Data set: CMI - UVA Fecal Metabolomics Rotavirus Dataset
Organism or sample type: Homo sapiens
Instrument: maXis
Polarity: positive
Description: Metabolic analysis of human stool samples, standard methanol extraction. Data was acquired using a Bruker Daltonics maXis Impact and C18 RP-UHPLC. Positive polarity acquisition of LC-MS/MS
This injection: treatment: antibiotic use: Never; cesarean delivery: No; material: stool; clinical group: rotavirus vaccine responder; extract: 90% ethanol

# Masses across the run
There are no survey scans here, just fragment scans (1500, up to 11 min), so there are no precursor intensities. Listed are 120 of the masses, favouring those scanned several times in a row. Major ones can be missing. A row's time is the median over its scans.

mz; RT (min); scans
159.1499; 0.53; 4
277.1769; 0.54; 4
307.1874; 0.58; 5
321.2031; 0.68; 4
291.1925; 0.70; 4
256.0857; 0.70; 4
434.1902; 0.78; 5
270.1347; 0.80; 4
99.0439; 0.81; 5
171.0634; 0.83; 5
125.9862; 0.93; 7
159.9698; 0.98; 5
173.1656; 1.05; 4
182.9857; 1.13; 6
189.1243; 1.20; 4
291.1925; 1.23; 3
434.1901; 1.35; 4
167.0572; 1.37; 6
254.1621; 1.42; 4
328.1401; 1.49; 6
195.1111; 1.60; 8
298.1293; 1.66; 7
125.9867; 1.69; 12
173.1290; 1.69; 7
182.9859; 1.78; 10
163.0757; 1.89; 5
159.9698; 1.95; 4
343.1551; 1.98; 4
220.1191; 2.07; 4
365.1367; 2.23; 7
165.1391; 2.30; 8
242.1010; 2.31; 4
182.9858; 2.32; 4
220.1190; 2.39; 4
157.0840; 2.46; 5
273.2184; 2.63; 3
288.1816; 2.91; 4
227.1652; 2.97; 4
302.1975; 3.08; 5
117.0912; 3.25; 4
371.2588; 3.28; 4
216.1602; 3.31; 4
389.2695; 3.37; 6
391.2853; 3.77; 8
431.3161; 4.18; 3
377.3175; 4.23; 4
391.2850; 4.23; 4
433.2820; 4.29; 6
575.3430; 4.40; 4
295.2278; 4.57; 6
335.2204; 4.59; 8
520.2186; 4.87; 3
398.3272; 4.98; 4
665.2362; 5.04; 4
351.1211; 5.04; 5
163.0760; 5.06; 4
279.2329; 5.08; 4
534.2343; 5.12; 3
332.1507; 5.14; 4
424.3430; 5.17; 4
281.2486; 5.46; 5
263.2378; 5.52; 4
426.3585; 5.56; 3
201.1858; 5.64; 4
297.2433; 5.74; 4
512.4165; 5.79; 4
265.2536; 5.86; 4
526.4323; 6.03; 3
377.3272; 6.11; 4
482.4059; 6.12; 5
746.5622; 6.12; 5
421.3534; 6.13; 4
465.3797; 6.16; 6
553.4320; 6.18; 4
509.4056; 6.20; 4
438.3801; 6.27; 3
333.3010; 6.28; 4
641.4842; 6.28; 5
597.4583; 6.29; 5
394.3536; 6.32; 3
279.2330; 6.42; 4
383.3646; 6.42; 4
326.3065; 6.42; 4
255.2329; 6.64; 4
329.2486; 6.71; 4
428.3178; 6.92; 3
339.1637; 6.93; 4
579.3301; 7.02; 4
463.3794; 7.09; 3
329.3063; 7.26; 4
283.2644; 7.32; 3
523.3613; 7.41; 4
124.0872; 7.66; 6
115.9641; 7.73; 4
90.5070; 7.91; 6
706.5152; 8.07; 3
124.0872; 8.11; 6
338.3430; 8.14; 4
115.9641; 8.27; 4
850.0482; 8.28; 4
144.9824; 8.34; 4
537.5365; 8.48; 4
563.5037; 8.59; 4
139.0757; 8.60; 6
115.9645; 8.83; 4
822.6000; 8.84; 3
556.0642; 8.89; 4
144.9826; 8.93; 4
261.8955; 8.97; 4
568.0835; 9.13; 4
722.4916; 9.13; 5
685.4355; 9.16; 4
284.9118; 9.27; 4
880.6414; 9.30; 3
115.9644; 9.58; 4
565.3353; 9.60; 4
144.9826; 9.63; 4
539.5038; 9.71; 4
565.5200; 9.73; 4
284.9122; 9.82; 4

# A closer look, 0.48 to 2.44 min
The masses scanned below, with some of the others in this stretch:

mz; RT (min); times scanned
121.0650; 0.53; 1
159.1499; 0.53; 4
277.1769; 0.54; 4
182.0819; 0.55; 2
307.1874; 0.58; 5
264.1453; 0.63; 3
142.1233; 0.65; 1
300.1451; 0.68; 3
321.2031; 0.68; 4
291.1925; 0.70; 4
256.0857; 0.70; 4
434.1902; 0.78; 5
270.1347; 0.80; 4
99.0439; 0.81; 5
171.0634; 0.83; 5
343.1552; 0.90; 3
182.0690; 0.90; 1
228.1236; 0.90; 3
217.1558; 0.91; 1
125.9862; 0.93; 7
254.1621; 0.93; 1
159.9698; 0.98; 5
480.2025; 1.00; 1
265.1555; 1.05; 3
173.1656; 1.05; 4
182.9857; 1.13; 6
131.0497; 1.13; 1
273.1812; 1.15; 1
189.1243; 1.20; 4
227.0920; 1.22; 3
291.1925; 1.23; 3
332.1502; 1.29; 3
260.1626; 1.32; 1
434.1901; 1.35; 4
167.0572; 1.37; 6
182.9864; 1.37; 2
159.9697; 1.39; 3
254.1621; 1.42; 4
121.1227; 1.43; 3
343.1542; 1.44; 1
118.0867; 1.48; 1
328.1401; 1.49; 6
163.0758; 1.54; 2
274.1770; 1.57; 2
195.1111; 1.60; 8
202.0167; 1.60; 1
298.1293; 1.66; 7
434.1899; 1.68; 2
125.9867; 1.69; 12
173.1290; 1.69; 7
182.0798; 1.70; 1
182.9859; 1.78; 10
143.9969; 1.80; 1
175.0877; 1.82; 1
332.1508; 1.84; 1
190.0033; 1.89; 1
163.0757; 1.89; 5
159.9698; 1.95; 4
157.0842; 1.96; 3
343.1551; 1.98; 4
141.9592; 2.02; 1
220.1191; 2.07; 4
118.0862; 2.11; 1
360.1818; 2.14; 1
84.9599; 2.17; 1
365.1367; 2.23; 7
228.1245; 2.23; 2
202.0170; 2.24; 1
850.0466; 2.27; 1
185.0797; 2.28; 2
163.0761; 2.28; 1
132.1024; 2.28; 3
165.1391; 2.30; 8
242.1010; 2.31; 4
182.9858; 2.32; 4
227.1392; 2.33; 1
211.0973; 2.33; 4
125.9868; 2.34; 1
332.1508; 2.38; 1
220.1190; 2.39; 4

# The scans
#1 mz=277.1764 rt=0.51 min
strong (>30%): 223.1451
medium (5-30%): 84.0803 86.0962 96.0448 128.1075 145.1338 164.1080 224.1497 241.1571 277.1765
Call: Ion C12H25N2O5+, likely [M+H]+ of C12H24N2O5; structure open. Confidence 0.99. Likely class: Organooxygen compounds.
Structure candidates for C12H24N2O5 [M+H]+, most likely first:
- CC(=O)NCCCCCNCC(=O)C(O)C(O)CO (in silico) (0.15)
- CC(=O)NCCCCCNCC1(O)OCC(O)C1O (in silico) (0.05)
- none of these (0.80)
Peaks:
- 84.0803 = C5H10N+
- 86.0962 = C5H12N+
- 96.0448 = C5H6NO+
- 128.1075 = C7H14NO+
- 145.1338 = C7H17N2O+
- 164.1080 = C10H14NO+
- 223.1451 = C12H19N2O2+ (loss of 3 H2O)
- 277.1765 = precursor

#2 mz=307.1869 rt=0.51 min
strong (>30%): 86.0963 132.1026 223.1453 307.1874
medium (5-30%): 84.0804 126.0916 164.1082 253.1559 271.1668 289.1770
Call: Ion C13H27N2O6+, likely [M+H]+ of C13H26N2O6; structure open. Confidence 0.99.
Structure candidates for C13H26N2O6 [M+H]+, most likely first:
- CC(=O)NCCCCCNCC(=O)C(O)C(O)C(O)CO (in silico) (0.15)
- CC(=O)NCCCCCNC(C=O)C(O)C(O)C(O)CO (in silico) (0.04)
- none of these (0.81)
Peaks:
- 84.0804 = C5H10N+
- 86.0963 = C5H12N+
- 126.0916 = C7H12NO+
- 132.1026 = C6H14NO2+
- 164.1082 = C10H14NO+
- 223.1453 = C12H19N2O2+
- 253.1559 = C13H21N2O3+ (loss of 3 H2O)
- 271.1668 = C13H23N2O4+ (loss of 2 H2O)
- 289.1770 = C13H25N2O5+ (loss of H2O)
- 307.1874 = precursor

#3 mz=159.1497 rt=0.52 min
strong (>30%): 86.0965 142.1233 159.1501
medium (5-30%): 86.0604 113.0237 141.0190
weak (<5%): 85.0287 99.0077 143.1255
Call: [M+H]+ of C8H18N2O: C3:0 Cadaverine, CCC(=O)NCCCCCN. Confidence 0.94. Likely class: Carboxylic acids and derivatives.
Structure candidates for C8H18N2O [M+H]+, most likely first:
- C3:0 Cadaverine, CCC(=O)NCCCCCN (0.94)
- none of these (0.06)
Peaks:
- 86.0604 = C4H8NO+ (loss of C4H11N)
- 86.0965 = C5H12N+ (loss of C3H7NO)
- 142.1233 = C8H16NO+ (loss of NH3)
- 159.1501 = precursor

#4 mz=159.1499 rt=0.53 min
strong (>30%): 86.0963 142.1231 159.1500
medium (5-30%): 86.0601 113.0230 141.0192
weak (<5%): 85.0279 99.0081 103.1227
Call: [M+H]+ of C8H18N2O: C3:0 Cadaverine, CCC(=O)NCCCCCN. Confidence 0.94.
Structure candidates for C8H18N2O [M+H]+, most likely first:
- C3:0 Cadaverine, CCC(=O)NCCCCCN (0.94)
- none of these (0.06)
Peaks:
- 86.0601 = C4H8NO+ (loss of C4H11N)
- 86.0963 = C5H12N+ (loss of C3H7NO)
- 103.1227 = C5H15N2+ (loss of C3H4O)
- 142.1231 = C8H16NO+ (loss of NH3)
- 159.1500 = precursor

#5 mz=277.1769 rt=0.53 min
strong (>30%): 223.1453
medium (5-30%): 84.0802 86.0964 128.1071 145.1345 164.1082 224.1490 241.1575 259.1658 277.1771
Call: Ion C12H25N2O5+, likely [M+H]+ of C12H24N2O5; structure open. Confidence 0.99. Likely class: Organooxygen compounds.
Structure candidates for C12H24N2O5 [M+H]+, most likely first:
- CC(=O)NCCCCCNCC(=O)C(O)C(O)CO (in silico) (0.15)
- CC(=O)NCCCCCNCC1(O)OCC(O)C1O (in silico) (0.05)
- none of these (0.80)
Peaks:
- 84.0802 = C5H10N+
- 86.0964 = C5H12N+
- 128.1071 = C7H14NO+
- 145.1345 = C7H17N2O+
- 164.1082 = C10H14NO+
- 223.1453 = C12H19N2O2+ (loss of 3 H2O)
- 259.1658 = C12H23N2O4+ (loss of H2O)
- 277.1771 = precursor

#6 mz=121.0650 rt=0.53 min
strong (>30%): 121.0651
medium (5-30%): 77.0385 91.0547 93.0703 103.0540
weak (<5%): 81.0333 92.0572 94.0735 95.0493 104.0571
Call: The ion is C8H9O+. Confidence 1.00.
Peaks:
- 77.0385 = C6H5+ (loss of C2H4O)
- 81.0333 = C5H5O+ (loss of C3H4)
- 91.0547 = C7H7+ (loss of CH2O)
- 93.0703 = C7H9+ (loss of CO)
- 95.0493 = C6H7O+ (loss of C2H2)
- 103.0540 = C8H7+ (loss of H2O)
- 121.0651 = precursor

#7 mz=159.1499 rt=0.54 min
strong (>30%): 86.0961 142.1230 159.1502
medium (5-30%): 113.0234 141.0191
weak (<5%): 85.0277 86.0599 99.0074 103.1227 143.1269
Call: [M+H]+ of C8H18N2O: C3:0 Cadaverine, CCC(=O)NCCCCCN. Confidence 0.94. Likely class: Carboxylic acids and derivatives.
Structure candidates for C8H18N2O [M+H]+, most likely first:
- C3:0 Cadaverine, CCC(=O)NCCCCCN (0.94)
- none of these (0.06)
Peaks:
- 86.0599 = C4H8NO+ (loss of C4H11N)
- 86.0961 = C5H12N+ (loss of C3H7NO)
- 103.1227 = C5H15N2+ (loss of C3H4O)
- 142.1230 = C8H16NO+ (loss of NH3)
- 159.1502 = precursor

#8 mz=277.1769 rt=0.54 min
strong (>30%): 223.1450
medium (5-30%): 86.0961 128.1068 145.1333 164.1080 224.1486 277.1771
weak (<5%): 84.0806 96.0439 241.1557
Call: Ion C12H25N2O5+, likely [M+H]+ of C12H24N2O5; structure open. Confidence 0.99.
Structure candidates for C12H24N2O5 [M+H]+, most likely first:
- CC(=O)NCCCCCNCC(=O)C(O)C(O)CO (in silico) (0.15)
- CC(=O)NCCCCCNCC1(O)OCC(O)C1O (in silico) (0.05)
- none of these (0.80)
Peaks:
- 84.0806 = C5H10N+
- 86.0961 = C5H12N+
- 96.0439 = C5H6NO+
- 128.1068 = C7H14NO+
- 145.1333 = C7H17N2O+
- 164.1080 = C10H14NO+
- 223.1450 = C12H19N2O2+ (loss of 3 H2O)
- 241.1557 = C12H21N2O3+ (loss of 2 H2O)
- 277.1771 = precursor

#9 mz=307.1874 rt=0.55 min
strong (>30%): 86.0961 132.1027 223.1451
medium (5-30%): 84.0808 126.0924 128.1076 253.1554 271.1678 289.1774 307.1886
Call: Ion C13H27N2O6+, likely [M+H]+ of C13H26N2O6; structure open. Confidence 0.99.
Structure candidates for C13H26N2O6 [M+H]+, most likely first:
- CC(=O)NCCCCCNCC(=O)C(O)C(O)C(O)CO (in silico) (0.15)
- CC(=O)NCCCCCNC(C=O)C(O)C(O)C(O)CO (in silico) (0.04)
- none of these (0.81)
Peaks:
- 84.0808 = C5H10N+
- 86.0961 = C5H12N+
- 126.0924 = C7H12NO+
- 128.1076 = C7H14NO+
- 132.1027 = C6H14NO2+
- 223.1451 = C12H19N2O2+
- 253.1554 = C13H21N2O3+ (loss of 3 H2O)
- 289.1774 = C13H25N2O5+ (loss of H2O)
- 307.1886 = precursor

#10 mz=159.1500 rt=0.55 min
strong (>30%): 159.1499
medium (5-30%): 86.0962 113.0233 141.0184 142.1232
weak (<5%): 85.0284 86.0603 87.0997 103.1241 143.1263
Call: [M+H]+ of C8H18N2O: C3:0 Cadaverine, CCC(=O)NCCCCCN. Confidence 0.95. Likely class: Carboxylic acids and derivatives.
Structure candidates for C8H18N2O [M+H]+, most likely first:
- C3:0 Cadaverine, CCC(=O)NCCCCCN (0.95)
- none of these (0.05)
Peaks:
- 86.0603 = C4H8NO+ (loss of C4H11N)
- 86.0962 = C5H12N+ (loss of C3H7NO)
- 103.1241 = C5H15N2+ (loss of C3H4O)
- 142.1232 = C8H16NO+ (loss of NH3)
- 159.1499 = precursor

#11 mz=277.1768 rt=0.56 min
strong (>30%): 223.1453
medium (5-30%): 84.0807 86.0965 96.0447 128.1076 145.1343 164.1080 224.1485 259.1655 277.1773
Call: Ion C12H25N2O5+, likely [M+H]+ of C12H24N2O5; structure open. Confidence 0.99.
Structure candidates for C12H24N2O5 [M+H]+, most likely first:
- CC(=O)NCCCCCNCC(=O)C(O)C(O)CO (in silico) (0.15)
- CC(=O)NCCCCCNCC1(O)OCC(O)C1O (in silico) (0.05)
- none of these (0.80)
Peaks:
- 84.0807 = C5H10N+
- 86.0965 = C5H12N+
- 96.0447 = C5H6NO+
- 128.1076 = C7H14NO+
- 145.1343 = C7H17N2O+
- 164.1080 = C10H14NO+
- 223.1453 = C12H19N2O2+ (loss of 3 H2O)
- 259.1655 = C12H23N2O4+ (loss of H2O)
- 277.1773 = precursor

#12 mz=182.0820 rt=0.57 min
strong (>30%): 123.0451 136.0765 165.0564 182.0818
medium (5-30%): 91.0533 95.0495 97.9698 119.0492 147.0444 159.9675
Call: [M+H]+, C9H11NO3, NC(Cc1ccc(O)cc1)C(=O)O, Tyrosine [level 2]. (Carboxylic acids and derivatives).
Peaks:
- 95.0495 = C6H7O+ (loss of C3H5NO2)
- 119.0492 = C8H7O+ (loss of CH5NO2)
- 123.0451 = C7H7O2+ (loss of C2H5NO)
- 136.0765 = C8H10NO+ (loss of CH2O2)
- 147.0444 = C9H7O2+ (loss of H2O + NH3)
- 182.0818 = precursor

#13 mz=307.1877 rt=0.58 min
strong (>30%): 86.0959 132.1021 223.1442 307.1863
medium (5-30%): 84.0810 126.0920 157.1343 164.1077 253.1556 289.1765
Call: Ion C13H27N2O6+, likely [M+H]+ of C13H26N2O6; structure open. Confidence 0.98.
Structure candidates for C13H26N2O6 [M+H]+, most likely first:
- CC(=O)NCCCCCNCC(=O)C(O)C(O)C(O)CO (in silico) (0.15)
- CC(=O)NCCCCCNC(C=O)C(O)C(O)C(O)CO (in silico) (0.04)
- none of these (0.81)
Peaks:
- 84.0810 = C5H10N+
- 86.0959 = C5H12N+
- 126.0920 = C7H12NO+
- 132.1021 = C6H14NO2+
- 157.1343 = C8H17N2O+
- 164.1077 = C10H14NO+
- 223.1442 = C12H19N2O2+
- 253.1556 = C13H21N2O3+ (loss of 3 H2O)
- 289.1765 = C13H25N2O5+ (loss of H2O)
- 307.1863 = precursor

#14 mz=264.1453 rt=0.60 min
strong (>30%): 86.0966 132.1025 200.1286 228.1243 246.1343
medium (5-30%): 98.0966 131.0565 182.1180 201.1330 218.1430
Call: Ion C11H22NO6+, likely [M+H]+ of C11H21NO6; structure open. Confidence 0.95. Likely class: Carboxylic acids and derivatives.
Structure candidates for C11H21NO6 [M+H]+, most likely first:
- CC(C)CC(NCC(=O)C(O)C(O)CO)C(=O)O (0.19)
- CC(C)CC(NCC1(O)OCC(O)C1O)C(=O)O (in silico) (0.06)
- none of these (0.75)
Peaks:
- 86.0966 = C5H12N+
- 98.0966 = C6H12N+
- 132.1025 = C6H14NO2+
- 182.1180 = C10H16NO2+
- 200.1286 = C10H18NO3+ (loss of CH2O2 + H2O)
- 228.1243 = C11H18NO4+ (loss of 2 H2O)
- 246.1343 = C11H20NO5+ (loss of H2O)

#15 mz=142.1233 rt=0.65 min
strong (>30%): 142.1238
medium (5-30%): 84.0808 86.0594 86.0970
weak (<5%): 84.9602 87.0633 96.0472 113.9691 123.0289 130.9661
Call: Ion C8H16NO+, likely [M+H]+ of C8H15NO; structure open. Confidence 0.83.
Peaks:
- 84.0808 = C5H10N+ (loss of C3H6O)
- 86.0594 = C4H8NO+ (loss of C4H8)
- 86.0970 = C5H12N+ (loss of C3H4O)
- 142.1238 = precursor

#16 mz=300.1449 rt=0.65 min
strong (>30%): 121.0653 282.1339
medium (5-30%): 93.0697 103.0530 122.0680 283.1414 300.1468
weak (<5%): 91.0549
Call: Ion C14H22NO6+, likely [M+H]+ of C14H21NO6; structure open. Confidence 0.96.
Structure candidates for C14H21NO6 [M+H]+, most likely first:
- Oc1ccc(CCNCC2(O)OCC(O)C(O)C2O)cc1 (in silico) (0.06)
- OCC1OC(O)(CNCCc2ccc(O)cc2)C(O)C1O (in silico) (0.05)
- none of these (0.89)
Peaks:
- 91.0549 = C7H7+
- 93.0697 = C7H9+
- 121.0653 = C8H9O+
- 282.1339 = C14H20NO5+ (loss of H2O)
- 283.1414 = C14H21NO5+•
- 300.1468 = precursor

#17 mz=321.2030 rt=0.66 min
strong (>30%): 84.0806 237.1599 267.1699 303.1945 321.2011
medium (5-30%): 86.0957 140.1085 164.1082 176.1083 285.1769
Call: Ion C14H29N2O6+, likely [M+H]+ of C14H28N2O6; structure open. Confidence 0.93.
Structure candidates for C14H28N2O6 [M+H]+, most likely first:
- CCC(=O)NCCCCCNCC(=O)C(O)C(O)C(O)CO (in silico) (0.20)
- none of these (0.80)
Peaks:
- 84.0806 = C5H10N+
- 86.0957 = C5H12N+
- 164.1082 = C10H14NO+
- 176.1083 = C11H14NO+
- 237.1599 = C13H21N2O2+
- 267.1699 = C14H23N2O3+ (loss of 3 H2O)
- 321.2011 = precursor

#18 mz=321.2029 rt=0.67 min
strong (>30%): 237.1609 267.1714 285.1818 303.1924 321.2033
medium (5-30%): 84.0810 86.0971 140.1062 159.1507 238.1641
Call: Ion C14H29N2O6+, likely [M+H]+ of C14H28N2O6; structure open. Confidence 0.96. Likely class: Organooxygen compounds.
Structure candidates for C14H28N2O6 [M+H]+, most likely first:
- CCC(=O)NCCCCCNCC(=O)C(O)C(O)C(O)CO (in silico) (0.16)
- CNC(CCCCNCC(=O)C(O)C(O)C(O)CO)C(C)=O (0.05)
- none of these (0.79)
Peaks:
- 84.0810 = C5H10N+
- 86.0971 = C5H12N+
- 237.1609 = C13H21N2O2+
- 267.1714 = C14H23N2O3+ (loss of 3 H2O)
- 285.1818 = C14H25N2O4+ (loss of 2 H2O)
- 303.1924 = C14H27N2O5+ (loss of H2O)
- 321.2033 = precursor

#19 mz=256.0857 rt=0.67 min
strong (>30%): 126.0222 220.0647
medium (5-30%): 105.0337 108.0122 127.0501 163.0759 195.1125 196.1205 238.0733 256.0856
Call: Tentative composition C8H18NO6S+. Confidence 0.57.
Structure candidates for C8H17NO6S [M+H]+, most likely first:
- CC(C)(CO)C(O)C(=O)NCCS(=O)(=O)O (0.32)
- none of these (0.68)
Peaks:
- 105.0337 = C7H5O+
- 108.0122 = C2H6NO2S+
- 126.0222 = C2H8NO3S+
- 220.0647 = C8H14NO4S+ (loss of 2 H2O)
- 256.0856 = precursor

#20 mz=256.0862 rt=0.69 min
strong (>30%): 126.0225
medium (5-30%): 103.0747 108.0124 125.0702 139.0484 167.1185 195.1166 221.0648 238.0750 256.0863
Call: Ion C8H18NO6S+, likely [M+H]+ of C8H17NO6S; structure open. Confidence 0.97. Likely class: Fatty Acyls.
Structure candidates for C8H17NO6S [M+H]+, most likely first:
- CC(C)(CO)C(O)C(=O)NCCS(=O)(=O)O (0.32)
- COCCOCCC(=O)NCCS(=O)(=O)O (in silico) (0.04)
- none of these (0.64)
Peaks:
- 103.0747 = C5H11O2+
- 108.0124 = C2H6NO2S+
- 126.0225 = C2H8NO3S+
- 238.0750 = C8H16NO5S+ (loss of H2O)
- 256.0863 = precursor

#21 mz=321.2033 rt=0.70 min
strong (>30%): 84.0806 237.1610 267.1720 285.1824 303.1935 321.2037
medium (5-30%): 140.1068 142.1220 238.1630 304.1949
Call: Ion C14H29N2O6+, likely [M+H]+ of C14H28N2O6; structure open. Confidence 0.95.
Structure candidates for C14H28N2O6 [M+H]+, most likely first:
- CCC(=O)NCCCCCNCC(=O)C(O)C(O)C(O)CO (in silico) (0.20)
- none of these (0.80)
Peaks:
- 84.0806 = C5H10N+
- 140.1068 = C8H14NO+
- 237.1610 = C13H21N2O2+
- 267.1720 = C14H23N2O3+ (loss of 3 H2O)
- 285.1824 = C14H25N2O4+ (loss of 2 H2O)
- 303.1935 = C14H27N2O5+ (loss of H2O)
- 321.2037 = precursor

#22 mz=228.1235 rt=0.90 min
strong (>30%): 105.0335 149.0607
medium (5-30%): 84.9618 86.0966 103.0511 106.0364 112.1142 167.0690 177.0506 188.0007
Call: The ion is C11H18NO4+. Confidence 0.92.
Peaks:
- 86.0966 = C5H12N+
- 105.0335 = C7H5O+
- 149.0607 = C9H9O2+

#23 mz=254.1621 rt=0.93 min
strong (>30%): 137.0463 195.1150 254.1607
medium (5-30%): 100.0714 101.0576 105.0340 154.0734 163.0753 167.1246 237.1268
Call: By mass alone: 137.0463 C5H5N4O+. No confident formula. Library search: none.

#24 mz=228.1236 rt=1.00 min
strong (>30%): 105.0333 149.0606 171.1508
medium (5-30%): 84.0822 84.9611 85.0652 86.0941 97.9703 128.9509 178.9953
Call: The ion is C11H18NO4+. Confidence 0.95.
Peaks:
- 85.0652 = C5H9O+
- 105.0333 = C7H5O+
- 149.0606 = C9H9O2+

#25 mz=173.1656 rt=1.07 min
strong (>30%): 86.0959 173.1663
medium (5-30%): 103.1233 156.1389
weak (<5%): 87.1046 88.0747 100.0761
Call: Tentative composition C9H21N2O+. This spectrum alone may not be enough to confirm it. Confidence 0.58.
Peaks:
- 86.0959 = C5H12N+ (loss of C4H9NO)
- 100.0761 = C5H10NO+ (loss of C4H11N)
- 103.1233 = C5H15N2+ (loss of C4H6O)
- 156.1389 = C9H18NO+ (loss of NH3)
- 173.1663 = precursor

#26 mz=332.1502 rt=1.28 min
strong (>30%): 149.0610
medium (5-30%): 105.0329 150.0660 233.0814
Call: The ion is C18H22NO5+. Confidence 0.94.
Peaks:
- 105.0329 = C7H5O+
- 149.0610 = C9H9O2+
- 233.0814 = C13H13O4+ (loss of C5H9NO)

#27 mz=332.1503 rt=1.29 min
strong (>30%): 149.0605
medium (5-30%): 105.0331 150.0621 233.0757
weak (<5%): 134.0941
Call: The ion is C18H22NO5+. Confidence 0.98.
Peaks:
- 105.0331 = C7H5O+
- 149.0605 = C9H9O2+

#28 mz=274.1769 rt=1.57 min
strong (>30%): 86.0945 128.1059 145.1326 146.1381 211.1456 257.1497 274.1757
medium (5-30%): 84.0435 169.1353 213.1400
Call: Tentative composition C12H24N3O4+.

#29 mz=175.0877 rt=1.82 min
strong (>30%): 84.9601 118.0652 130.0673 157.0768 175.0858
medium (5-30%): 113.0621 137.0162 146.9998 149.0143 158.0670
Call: Tentative composition C10H11N2O+. This spectrum alone may not be enough to confirm it. Much of the strong signal is not assigned to this ion.

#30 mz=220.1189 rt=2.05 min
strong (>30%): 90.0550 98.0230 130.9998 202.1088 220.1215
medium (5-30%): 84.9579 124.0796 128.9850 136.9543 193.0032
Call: Losses from the precursor: H2O to 202.1088. By mass alone: 90.0550 C3H8NO2+. No confident formula. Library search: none.

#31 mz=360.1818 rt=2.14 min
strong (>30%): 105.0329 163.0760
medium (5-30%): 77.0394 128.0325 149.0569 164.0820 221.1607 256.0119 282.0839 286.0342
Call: The ion is C20H26NO5+. Confidence 0.98.
Peaks:
- 77.0394 = C6H5+
- 105.0329 = C7H5O+
- 163.0760 = C10H11O2+

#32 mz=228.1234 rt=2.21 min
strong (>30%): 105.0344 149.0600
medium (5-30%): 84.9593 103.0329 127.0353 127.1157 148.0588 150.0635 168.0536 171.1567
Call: The ion is C11H18NO4+. Confidence 0.91.
Structure candidates for C11H14O4 [M+NH4]+, most likely first:
- 2-(2-Hydroxyethoxy)ethyl benzoate, O=C(OCCOCCO)c1ccccc1 (0.32)
- 2-(methoxymethoxy)ethyl benzoate, COCOCCOC(=O)c1ccccc1 (0.04)
- none of these (0.64)
Peaks:
- 105.0344 = C7H5O+
- 149.0600 = C9H9O2+

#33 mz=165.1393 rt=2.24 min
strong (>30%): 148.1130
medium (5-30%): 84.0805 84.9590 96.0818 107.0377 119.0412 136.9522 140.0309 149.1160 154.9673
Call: Ion C10H17N2+, likely [M+H]+ of C10H16N2; structure open. Confidence 0.81.
Structure candidates for C10H16N2 [M+H]+, most likely first:
- C1=CCC(C2CCCC=N2)NC1 (0.08)
- 7-ethynyl-2,3,3a,4,5,6,7,7a-octahydro-1H-indol-4-amine, C#CC1CCC(N)C2CCNC12 (0.04)
- 1-methyl-5,6,7,8-tetrahydro-2H-quinolin-5-amine, CN1CC=CC2=C1CCCC2N (0.04)
- none of these (0.84)
Peaks:
- 84.0805 = C5H10N+ (loss of C5H7N)
- 96.0818 = C6H10N+ (loss of C4H7N)
- 148.1130 = C10H14N+ (loss of NH3)

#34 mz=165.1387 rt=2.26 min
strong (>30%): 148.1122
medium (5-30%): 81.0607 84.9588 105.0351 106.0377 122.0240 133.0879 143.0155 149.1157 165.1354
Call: Ion C10H17N2+, likely [M+H]+ of C10H16N2; structure open. Confidence 0.82.
Peaks:
- 148.1122 = C10H14N+ (loss of NH3)

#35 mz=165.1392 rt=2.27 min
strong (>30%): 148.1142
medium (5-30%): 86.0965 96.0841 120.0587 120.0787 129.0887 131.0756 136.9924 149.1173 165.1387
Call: Tentative composition C10H17N2+.

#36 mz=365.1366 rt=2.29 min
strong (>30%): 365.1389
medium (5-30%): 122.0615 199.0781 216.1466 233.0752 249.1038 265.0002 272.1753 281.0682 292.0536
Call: Tentative composition C20H22NaO5+. This scan alone may not settle the call.

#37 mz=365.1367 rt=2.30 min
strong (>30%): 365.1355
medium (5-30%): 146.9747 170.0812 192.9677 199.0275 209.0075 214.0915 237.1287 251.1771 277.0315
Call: Tentative composition C20H22NaO5+. This scan alone may not settle the call. Much of the strong signal is not assigned to this ion.

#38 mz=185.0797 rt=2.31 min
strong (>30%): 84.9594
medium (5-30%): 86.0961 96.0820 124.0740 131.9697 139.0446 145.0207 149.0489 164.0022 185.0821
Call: No confident formula. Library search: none.

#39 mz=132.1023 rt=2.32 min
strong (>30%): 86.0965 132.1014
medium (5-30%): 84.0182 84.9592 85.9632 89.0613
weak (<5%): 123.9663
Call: Tentatively Leucine, CC(C)CC(N)C(=O)O or a related isomer (C6H13NO2, [M+H]+). Confidence 0.60. Likely class: Carboxylic acids and derivatives.
Peaks:
- 86.0965 = C5H12N+ (loss of CH2O2)
- 132.1014 = precursor

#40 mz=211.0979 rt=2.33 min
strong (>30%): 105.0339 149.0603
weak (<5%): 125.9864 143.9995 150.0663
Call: [M+H]+ of C11H14O4, probably 2-(2-Hydroxyethoxy)ethyl benzoate, O=C(OCCOCCO)c1ccccc1. This scan alone may not settle the call. Confidence 0.76.
Structure candidates for C11H14O4 [M+H]+, most likely first:
- 2-(2-Hydroxyethoxy)ethyl benzoate, O=C(OCCOCCO)c1ccccc1 (0.76)
- none of these (0.24)
Peaks:
- 105.0339 = C7H5O+ benzoyl
- 149.0603 = C9H9O2+ (loss of C2H6O2)

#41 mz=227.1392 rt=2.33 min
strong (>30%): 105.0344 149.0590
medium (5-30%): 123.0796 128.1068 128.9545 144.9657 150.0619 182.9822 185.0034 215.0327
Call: Tentative composition C11H19N2O3+. This spectrum alone may not be enough to confirm it.

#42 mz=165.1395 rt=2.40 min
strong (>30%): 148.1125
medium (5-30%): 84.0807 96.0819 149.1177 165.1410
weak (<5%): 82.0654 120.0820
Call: The ion is C10H17N2+. Confidence 0.99.
Structure candidates for C10H16N2 [M+H]+, most likely first:
- 2-(1-methylpyrrol-2-yl)piperidine, Cn1cccc1C1CCCCN1 (0.14)
- none of these (0.86)
Peaks:
- 82.0654 = C5H8N+ (loss of C5H9N)
- 84.0807 = C5H10N+ (loss of C5H7N)
- 96.0819 = C6H10N+ (loss of C4H7N)
- 120.0820 = C8H10N+ (loss of C2H7N)
- 148.1125 = C10H14N+ (loss of NH3)
- 165.1410 = precursor

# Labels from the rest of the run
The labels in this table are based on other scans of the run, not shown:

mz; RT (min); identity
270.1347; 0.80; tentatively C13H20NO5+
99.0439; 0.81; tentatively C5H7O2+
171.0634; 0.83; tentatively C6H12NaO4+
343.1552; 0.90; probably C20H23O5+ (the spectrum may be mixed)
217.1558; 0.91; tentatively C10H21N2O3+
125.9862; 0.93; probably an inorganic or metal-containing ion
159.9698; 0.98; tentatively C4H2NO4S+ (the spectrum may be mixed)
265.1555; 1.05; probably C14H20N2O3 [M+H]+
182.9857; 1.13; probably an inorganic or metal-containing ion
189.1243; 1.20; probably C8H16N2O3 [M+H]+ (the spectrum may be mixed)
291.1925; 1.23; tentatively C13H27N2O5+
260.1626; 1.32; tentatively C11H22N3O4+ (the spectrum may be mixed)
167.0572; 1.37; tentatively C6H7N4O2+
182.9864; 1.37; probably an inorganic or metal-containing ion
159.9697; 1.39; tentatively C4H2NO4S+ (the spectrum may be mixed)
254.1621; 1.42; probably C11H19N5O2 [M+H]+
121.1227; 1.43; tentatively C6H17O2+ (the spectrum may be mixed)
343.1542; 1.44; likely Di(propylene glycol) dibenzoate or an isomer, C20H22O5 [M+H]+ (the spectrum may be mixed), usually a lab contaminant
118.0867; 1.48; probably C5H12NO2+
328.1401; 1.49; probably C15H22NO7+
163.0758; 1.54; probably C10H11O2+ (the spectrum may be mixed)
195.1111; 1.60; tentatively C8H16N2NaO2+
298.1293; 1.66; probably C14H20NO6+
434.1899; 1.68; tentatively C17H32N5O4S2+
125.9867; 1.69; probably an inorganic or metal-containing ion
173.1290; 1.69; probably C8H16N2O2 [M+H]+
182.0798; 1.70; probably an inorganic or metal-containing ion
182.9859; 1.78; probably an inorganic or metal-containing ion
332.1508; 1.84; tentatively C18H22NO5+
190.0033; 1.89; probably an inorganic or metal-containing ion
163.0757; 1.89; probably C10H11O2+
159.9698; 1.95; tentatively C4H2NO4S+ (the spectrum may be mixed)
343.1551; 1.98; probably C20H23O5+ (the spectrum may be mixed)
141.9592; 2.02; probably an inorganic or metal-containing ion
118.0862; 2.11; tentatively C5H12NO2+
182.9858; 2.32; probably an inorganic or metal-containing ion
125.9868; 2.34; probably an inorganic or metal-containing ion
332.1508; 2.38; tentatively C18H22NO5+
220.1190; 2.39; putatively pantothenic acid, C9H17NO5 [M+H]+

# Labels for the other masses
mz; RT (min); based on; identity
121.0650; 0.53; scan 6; C8H9O+
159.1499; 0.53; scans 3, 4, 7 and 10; C3:0 Cadaverine, C8H18N2O [M+H]+
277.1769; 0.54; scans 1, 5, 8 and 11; probably C12H24N2O5 [M+H]+
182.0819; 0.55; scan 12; putatively Tyrosine, C9H11NO3 [M+H]+
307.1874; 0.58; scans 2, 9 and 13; probably C13H26N2O6 [M+H]+
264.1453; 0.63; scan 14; probably C11H21NO6 [M+H]+
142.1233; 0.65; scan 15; probably C8H15NO [M+H]+
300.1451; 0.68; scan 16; probably C14H21NO6 [M+H]+
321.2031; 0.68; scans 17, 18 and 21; probably C14H28N2O6 [M+H]+
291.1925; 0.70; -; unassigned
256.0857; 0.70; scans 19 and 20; probably C8H17NO6S [M+H]+
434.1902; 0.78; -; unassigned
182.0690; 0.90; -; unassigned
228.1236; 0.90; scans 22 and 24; C11H18NO4+
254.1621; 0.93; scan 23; unassigned
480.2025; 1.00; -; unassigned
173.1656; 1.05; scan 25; tentatively C9H21N2O+
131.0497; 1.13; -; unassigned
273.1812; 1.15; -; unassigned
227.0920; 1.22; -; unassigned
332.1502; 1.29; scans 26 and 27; C18H22NO5+
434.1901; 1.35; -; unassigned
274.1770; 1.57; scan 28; tentatively C12H24N3O4+
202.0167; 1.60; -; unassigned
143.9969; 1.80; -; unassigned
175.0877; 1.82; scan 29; tentatively C10H11N2O+ (the spectrum may be mixed)
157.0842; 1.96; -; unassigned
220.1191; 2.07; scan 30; unassigned
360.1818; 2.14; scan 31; C20H26NO5+
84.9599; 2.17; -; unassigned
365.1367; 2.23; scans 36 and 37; tentatively C20H22NaO5+
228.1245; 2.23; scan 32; C11H18NO4+
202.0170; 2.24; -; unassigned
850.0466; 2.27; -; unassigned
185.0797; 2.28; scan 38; unassigned
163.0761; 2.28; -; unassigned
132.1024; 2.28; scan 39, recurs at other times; tentatively Leucine or an isomer, C6H13NO2 [M+H]+ (perhaps background, or a peak's tail)
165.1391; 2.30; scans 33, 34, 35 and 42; probably C10H16N2 [M+H]+
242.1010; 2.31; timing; probably [M+Na]+ of the molecule that gives 220.1190 (putatively pantothenic acid)
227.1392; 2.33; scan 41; tentatively C11H19N2O3+
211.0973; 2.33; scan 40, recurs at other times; likely 2-(2-Hydroxyethoxy)ethyl benzoate, C11H14O4 [M+H]+, usually a lab contaminant (perhaps background, or a peak's tail)

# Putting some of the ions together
- At 2.39 min, 2 masses probably come from one molecule, putatively pantothenic acid (C9H17NO5): 220.1190 [M+H]+ and 242.1010 [M+Na]+.